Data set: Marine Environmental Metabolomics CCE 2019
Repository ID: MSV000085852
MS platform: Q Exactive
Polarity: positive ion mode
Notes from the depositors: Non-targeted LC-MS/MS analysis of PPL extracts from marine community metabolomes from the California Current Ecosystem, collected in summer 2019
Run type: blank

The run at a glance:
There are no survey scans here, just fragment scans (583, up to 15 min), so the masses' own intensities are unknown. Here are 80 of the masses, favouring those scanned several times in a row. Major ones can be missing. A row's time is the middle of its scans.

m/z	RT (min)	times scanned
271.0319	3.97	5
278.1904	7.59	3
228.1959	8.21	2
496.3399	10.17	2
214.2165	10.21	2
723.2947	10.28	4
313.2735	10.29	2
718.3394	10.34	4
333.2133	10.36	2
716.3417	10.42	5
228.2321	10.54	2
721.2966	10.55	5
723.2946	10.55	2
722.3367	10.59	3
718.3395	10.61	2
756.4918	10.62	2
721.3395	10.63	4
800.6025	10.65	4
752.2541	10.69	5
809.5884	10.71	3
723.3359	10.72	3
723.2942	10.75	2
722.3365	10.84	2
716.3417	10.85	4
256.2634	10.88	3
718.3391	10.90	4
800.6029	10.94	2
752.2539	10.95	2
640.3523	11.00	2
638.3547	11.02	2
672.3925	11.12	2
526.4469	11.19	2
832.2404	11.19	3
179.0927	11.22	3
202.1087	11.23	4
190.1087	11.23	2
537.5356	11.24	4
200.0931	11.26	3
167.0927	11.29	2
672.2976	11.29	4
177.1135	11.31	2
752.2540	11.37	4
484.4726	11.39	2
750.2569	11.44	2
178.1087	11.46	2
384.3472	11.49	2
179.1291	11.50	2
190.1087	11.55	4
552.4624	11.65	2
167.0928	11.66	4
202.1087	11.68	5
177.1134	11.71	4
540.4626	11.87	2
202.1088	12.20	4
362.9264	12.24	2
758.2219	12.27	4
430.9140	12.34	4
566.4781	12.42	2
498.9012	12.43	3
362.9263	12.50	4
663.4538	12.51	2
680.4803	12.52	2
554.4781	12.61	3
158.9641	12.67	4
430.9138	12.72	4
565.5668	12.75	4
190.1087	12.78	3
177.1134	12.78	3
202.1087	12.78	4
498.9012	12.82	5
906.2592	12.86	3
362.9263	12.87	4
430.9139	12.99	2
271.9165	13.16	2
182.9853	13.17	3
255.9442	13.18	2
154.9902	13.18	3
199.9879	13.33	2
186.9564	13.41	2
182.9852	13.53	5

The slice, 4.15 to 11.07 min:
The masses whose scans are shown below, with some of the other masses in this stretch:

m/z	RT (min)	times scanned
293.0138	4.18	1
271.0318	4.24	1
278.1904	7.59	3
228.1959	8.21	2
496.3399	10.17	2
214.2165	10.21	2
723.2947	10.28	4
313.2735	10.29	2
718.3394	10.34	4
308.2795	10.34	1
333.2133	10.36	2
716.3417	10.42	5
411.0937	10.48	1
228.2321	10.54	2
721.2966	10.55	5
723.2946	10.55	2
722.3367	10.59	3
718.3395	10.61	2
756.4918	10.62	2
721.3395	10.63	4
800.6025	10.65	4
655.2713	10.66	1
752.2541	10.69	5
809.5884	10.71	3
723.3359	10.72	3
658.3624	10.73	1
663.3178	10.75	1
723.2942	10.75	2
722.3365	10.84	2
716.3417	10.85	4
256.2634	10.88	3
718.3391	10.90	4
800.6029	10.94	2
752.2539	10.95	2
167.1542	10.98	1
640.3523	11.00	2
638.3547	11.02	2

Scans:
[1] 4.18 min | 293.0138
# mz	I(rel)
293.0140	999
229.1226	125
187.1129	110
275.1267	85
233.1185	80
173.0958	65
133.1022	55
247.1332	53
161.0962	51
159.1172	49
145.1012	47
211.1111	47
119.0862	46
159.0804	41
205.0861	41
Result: Composition C9H10N4NaO2S2+; not identified further. This ion alone may not settle the call.

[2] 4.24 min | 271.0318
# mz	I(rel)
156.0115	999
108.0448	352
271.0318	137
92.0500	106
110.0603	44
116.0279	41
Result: Putatively sulfamethizole (C9H10N4O2S2, [M+H]+): c1(NS(=O)(=O)c2ccc(N)cc2)nnc(C)s1.
Annotated peaks: 92.0500 = C6H6N+ (piece *c1ccc(N)cc1) | 108.0448 = C6H6NO+ | 110.0603 = C6H8NO+ | 116.0279 = C3H6N3S+ | 156.0115 = C6H6NO2S+ (piece *S(=O)(=O)c1ccc(N)cc1) | 271.0318 = precursor

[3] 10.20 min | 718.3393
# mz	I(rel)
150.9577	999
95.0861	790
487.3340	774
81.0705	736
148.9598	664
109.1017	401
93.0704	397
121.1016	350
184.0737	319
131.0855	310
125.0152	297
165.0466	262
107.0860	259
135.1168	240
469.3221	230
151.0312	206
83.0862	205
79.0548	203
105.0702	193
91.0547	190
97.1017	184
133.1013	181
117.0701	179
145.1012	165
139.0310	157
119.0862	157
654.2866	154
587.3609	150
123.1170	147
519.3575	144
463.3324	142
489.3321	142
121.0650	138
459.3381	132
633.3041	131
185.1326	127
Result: Fragments with one fitting formula: 145.1012 C11H13+, 133.1013 C10H13+, 131.0855 C10H11+, 123.1170 C9H15+, 121.1016 C9H13+, 121.0650 C8H9O+, 119.0862 C9H11+, 117.0701 C9H9+, 109.1017 C8H13+, 107.0860 C8H11+, 105.0702 C8H9+, 97.1017 C7H13+, 95.0861 C7H11+, 93.0704 C7H9+, 91.0547 C7H7+, 83.0862 C6H11+, 81.0705 C6H9+, 79.0548 C6H7+. Formula: undetermined. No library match.

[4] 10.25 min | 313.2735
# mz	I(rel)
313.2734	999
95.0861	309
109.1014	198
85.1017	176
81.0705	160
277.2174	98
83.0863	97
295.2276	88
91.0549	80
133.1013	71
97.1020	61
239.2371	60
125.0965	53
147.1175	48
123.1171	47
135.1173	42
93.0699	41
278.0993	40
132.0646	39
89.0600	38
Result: A weak lead: MG 16:0, C19H38O4, [M+H-H2O]+.
Annotated peaks: 81.0705 = C6H9+ | 83.0863 = C6H11+ | 85.1017 = C6H13+ | 91.0549 = C7H7+ | 93.0699 = C7H9+ | 95.0861 = C7H11+ | 97.1020 = C7H13+ | 109.1014 = C8H13+ | 123.1171 = C9H15+ | 125.0965 = C8H13O+ | 133.1013 = C10H13+ | 135.1173 = C10H15+ | 147.1175 = C11H15+ | 239.2371 = C16H31O+ | 313.2734 = precursor

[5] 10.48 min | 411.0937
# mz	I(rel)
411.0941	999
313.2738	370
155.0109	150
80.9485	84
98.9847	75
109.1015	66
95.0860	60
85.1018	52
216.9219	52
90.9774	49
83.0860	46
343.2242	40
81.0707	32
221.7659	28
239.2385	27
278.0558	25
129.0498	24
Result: Fragments with one fitting formula: 109.1015 C8H13+, 95.0860 C7H11+, 85.1018 C6H13+, 83.0860 C6H11+, 81.0707 C6H9+. Formula: undetermined. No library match.

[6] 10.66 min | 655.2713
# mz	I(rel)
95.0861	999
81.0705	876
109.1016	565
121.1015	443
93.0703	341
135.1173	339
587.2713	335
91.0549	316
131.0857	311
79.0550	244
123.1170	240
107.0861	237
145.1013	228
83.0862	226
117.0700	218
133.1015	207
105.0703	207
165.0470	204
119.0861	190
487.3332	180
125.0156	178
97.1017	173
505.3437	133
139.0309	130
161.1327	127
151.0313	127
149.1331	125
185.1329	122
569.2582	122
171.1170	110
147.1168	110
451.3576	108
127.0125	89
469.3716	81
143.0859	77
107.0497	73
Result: Ranked ion formulas (unconfirmed): C30H43N2O14+ 0.58. Top candidate: [M+NH4]+ of C30H39NO14. If C30H43N2O14+: fragments: 587.2713 C28H43O13+, 185.1329 C14H17+, 171.1170 C13H15+, 161.1327 C12H17+, 149.1331 C11H17+, 147.1168 C11H15+, 145.1013 C11H13+, 143.0859 C11H11+, 135.1173 C10H15+, 133.1015 C10H13+, 131.0857 C10H11+, 123.1170 C9H15+, 121.1015 C9H13+, 119.0861 C9H11+, 117.0700 C9H9+, 109.1016 C8H13+, 107.0861 C8H11+, 107.0497 C7H7O+, 105.0703 C8H9+, 97.1017 C7H13+, 95.0861 C7H11+, 93.0703 C7H9+, 91.0549 C7H7+, 83.0862 C6H11+, 81.0705 C6H9+, 79.0550 C6H7+. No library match.

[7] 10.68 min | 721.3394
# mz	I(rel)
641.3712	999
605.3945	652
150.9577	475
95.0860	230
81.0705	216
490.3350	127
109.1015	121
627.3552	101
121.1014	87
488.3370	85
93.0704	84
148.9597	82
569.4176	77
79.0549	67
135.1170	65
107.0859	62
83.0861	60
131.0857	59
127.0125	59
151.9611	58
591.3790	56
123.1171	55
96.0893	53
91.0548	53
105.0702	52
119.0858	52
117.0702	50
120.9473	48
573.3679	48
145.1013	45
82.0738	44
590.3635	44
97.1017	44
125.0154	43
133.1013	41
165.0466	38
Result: Fragments with one fitting formula: 135.1170 C10H15+, 131.0857 C10H11+, 123.1171 C9H15+, 121.1014 C9H13+, 119.0858 C9H11+, 109.1015 C8H13+, 107.0859 C8H11+, 105.0702 C8H9+, 95.0860 C7H11+, 93.0704 C7H9+, 91.0548 C7H7+, 83.0861 C6H11+, 81.0705 C6H9+, 79.0549 C6H7+. Formula: undetermined. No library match.

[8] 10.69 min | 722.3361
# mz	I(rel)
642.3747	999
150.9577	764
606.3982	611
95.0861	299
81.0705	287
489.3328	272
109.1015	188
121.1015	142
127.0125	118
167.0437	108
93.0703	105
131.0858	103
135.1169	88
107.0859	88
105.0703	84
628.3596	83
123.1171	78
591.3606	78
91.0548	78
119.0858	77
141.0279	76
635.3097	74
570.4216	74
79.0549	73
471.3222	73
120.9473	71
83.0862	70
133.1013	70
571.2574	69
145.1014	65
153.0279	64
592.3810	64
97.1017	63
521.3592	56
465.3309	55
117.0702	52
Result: Fragments with one fitting formula: 145.1014 C11H13+, 135.1169 C10H15+, 133.1013 C10H13+, 131.0858 C10H11+, 123.1171 C9H15+, 121.1015 C9H13+, 119.0858 C9H11+, 117.0702 C9H9+, 109.1015 C8H13+, 107.0859 C8H11+, 105.0703 C8H9+, 97.1017 C7H13+, 95.0861 C7H11+, 93.0703 C7H9+, 91.0548 C7H7+, 83.0862 C6H11+, 81.0705 C6H9+, 79.0549 C6H7+. Formula: undetermined. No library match.

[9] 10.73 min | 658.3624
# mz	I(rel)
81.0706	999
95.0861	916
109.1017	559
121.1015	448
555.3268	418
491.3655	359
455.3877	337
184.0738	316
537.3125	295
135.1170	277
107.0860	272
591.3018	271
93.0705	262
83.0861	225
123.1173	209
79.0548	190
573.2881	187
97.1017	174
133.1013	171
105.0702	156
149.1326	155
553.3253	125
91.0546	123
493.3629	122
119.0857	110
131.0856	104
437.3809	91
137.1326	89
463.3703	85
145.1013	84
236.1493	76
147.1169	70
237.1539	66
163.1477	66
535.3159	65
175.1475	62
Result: Fragments with one fitting formula: 149.1326 C11H17+, 147.1169 C11H15+, 145.1013 C11H13+, 137.1326 C10H17+, 135.1170 C10H15+, 133.1013 C10H13+, 131.0856 C10H11+, 123.1173 C9H15+, 121.1015 C9H13+, 119.0857 C9H11+, 109.1017 C8H13+, 107.0860 C8H11+, 105.0702 C8H9+, 97.1017 C7H13+, 95.0861 C7H11+, 93.0705 C7H9+, 91.0546 C7H7+, 83.0861 C6H11+, 81.0706 C6H9+, 79.0548 C6H7+. Formula: undetermined. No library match.

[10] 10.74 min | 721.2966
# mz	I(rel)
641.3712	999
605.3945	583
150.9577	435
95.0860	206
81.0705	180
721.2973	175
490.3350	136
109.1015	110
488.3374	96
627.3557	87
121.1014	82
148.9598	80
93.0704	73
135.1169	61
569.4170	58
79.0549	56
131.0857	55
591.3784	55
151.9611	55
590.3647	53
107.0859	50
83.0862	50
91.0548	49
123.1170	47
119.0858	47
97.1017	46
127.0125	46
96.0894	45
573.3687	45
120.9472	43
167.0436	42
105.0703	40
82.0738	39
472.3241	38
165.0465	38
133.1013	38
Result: Fragments with one fitting formula: 135.1169 C10H15+, 131.0857 C10H11+, 121.1014 C9H13+, 109.1015 C8H13+, 107.0859 C8H11+, 95.0860 C7H11+, 93.0704 C7H9+, 81.0705 C6H9+, 79.0549 C6H7+. Formula: undetermined. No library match.

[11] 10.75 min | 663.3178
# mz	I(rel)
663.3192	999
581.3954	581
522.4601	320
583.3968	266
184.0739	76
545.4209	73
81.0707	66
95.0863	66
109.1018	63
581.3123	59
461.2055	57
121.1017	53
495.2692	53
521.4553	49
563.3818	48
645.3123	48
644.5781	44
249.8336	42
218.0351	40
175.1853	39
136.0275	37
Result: Fragments with one fitting formula: 121.1017 C9H13+, 109.1018 C8H13+, 95.0863 C7H11+, 81.0707 C6H9+. Formula: undetermined. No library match.

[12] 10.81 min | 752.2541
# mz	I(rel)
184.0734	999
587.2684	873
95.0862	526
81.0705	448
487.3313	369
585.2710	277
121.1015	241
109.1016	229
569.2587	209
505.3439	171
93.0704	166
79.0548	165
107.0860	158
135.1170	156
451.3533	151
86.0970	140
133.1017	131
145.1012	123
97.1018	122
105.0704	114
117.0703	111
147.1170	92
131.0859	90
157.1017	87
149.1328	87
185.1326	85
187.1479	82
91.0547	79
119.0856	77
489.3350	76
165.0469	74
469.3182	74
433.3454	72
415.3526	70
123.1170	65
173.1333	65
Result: Fragments with one fitting formula: 173.1333 C13H17+, 157.1017 C12H13+, 149.1328 C11H17+, 147.1170 C11H15+, 135.1170 C10H15+, 133.1017 C10H13+, 131.0859 C10H11+, 123.1170 C9H15+, 121.1015 C9H13+, 119.0856 C9H11+, 117.0703 C9H9+, 109.1016 C8H13+, 107.0860 C8H11+, 105.0704 C8H9+, 97.1018 C7H13+, 95.0862 C7H11+, 93.0704 C7H9+, 91.0547 C7H7+, 86.0970 C5H12N+, 81.0705 C6H9+, 79.0548 C6H7+. Formula: undetermined. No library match.

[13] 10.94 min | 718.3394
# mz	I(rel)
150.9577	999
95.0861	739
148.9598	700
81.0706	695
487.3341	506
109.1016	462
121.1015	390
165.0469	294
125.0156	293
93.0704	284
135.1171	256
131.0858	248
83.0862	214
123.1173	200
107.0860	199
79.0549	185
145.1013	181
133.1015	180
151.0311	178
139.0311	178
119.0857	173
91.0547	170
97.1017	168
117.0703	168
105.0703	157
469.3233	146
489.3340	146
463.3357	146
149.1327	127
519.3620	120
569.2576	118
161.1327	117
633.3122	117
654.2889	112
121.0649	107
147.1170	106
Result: Fragments with one fitting formula: 161.1327 C12H17+, 149.1327 C11H17+, 147.1170 C11H15+, 145.1013 C11H13+, 135.1171 C10H15+, 133.1015 C10H13+, 131.0858 C10H11+, 123.1173 C9H15+, 121.1015 C9H13+, 121.0649 C8H9O+, 119.0857 C9H11+, 117.0703 C9H9+, 109.1016 C8H13+, 107.0860 C8H11+, 105.0703 C8H9+, 97.1017 C7H13+, 95.0861 C7H11+, 93.0704 C7H9+, 91.0547 C7H7+, 83.0862 C6H11+, 81.0706 C6H9+, 79.0549 C6H7+. Formula: undetermined. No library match.

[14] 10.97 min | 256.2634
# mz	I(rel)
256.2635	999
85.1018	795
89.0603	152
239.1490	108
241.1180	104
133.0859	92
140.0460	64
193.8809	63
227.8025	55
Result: Composition C16H34NO+; not identified further. A better scan would help confirm this.
Annotated peaks: 85.1018 = C6H13+ | 256.2635 = precursor

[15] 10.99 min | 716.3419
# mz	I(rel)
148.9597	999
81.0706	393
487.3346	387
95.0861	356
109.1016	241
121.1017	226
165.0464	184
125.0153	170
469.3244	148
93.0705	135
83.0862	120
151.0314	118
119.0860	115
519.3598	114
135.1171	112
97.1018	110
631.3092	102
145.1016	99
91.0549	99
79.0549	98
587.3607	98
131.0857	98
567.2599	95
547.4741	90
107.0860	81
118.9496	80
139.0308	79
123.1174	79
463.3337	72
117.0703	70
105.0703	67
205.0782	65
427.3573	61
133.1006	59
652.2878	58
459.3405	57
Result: Fragments with one fitting formula: 145.1016 C11H13+, 135.1171 C10H15+, 131.0857 C10H11+, 123.1174 C9H15+, 121.1017 C9H13+, 119.0860 C9H11+, 117.0703 C9H9+, 109.1016 C8H13+, 107.0860 C8H11+, 105.0703 C8H9+, 97.1018 C7H13+, 95.0861 C7H11+, 93.0705 C7H9+, 91.0549 C7H7+, 83.0862 C6H11+, 81.0706 C6H9+, 79.0549 C6H7+. Formula: undetermined. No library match.

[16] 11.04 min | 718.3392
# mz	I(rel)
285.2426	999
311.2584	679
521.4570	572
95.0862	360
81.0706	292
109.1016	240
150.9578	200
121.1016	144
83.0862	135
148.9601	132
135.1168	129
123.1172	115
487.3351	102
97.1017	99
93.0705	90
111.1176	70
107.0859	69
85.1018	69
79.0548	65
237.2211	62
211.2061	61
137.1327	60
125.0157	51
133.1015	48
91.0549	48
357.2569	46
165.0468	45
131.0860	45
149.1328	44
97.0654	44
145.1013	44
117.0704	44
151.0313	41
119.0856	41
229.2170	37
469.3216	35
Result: Fragments with one fitting formula: 137.1327 C10H17+, 123.1172 C9H15+, 121.1016 C9H13+, 111.1176 C8H15+, 109.1016 C8H13+, 107.0859 C8H11+, 97.1017 C7H13+, 95.0862 C7H11+, 93.0705 C7H9+, 85.1018 C6H13+, 83.0862 C6H11+, 81.0706 C6H9+, 79.0548 C6H7+. Formula: undetermined. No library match.

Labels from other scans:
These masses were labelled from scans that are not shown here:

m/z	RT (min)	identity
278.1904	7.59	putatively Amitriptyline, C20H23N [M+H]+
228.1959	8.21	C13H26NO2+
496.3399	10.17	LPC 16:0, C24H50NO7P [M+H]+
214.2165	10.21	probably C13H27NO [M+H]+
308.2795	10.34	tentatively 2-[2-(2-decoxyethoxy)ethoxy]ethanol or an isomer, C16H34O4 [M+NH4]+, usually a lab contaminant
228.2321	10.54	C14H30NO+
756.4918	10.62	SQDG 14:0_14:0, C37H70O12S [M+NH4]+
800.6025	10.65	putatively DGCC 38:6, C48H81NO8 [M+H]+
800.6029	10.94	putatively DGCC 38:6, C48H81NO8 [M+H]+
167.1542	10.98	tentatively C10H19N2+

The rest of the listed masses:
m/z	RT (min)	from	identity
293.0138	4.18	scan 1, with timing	probably [M+Na]+ of the molecule that gives 271.0318 (putatively sulfamethizole), often an added standard
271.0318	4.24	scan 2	putatively sulfamethizole, C9H10N4O2S2 [M+H]+, often an added standard
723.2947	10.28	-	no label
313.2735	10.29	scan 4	tentatively MG 16:0, C19H38O4 [M+H-H2O]+
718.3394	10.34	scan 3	no label
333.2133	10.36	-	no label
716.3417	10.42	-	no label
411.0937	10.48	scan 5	no label
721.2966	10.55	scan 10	no label
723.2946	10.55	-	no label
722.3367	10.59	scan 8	no label
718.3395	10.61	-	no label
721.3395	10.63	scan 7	no label
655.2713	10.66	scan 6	no label
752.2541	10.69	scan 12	no label
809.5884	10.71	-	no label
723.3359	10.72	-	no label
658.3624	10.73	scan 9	no label
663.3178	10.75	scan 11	no label
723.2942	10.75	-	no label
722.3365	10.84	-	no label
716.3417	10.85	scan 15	no label
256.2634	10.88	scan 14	probably C16H34NO+
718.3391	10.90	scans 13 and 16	no label
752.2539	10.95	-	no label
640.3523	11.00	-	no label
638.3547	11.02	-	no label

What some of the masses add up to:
- At 4.24 min, 2 masses probably come from one molecule, putatively sulfamethizole (C9H10N4O2S2), often an added standard: 271.0318 [M+H]+ and 293.0138 [M+Na]+.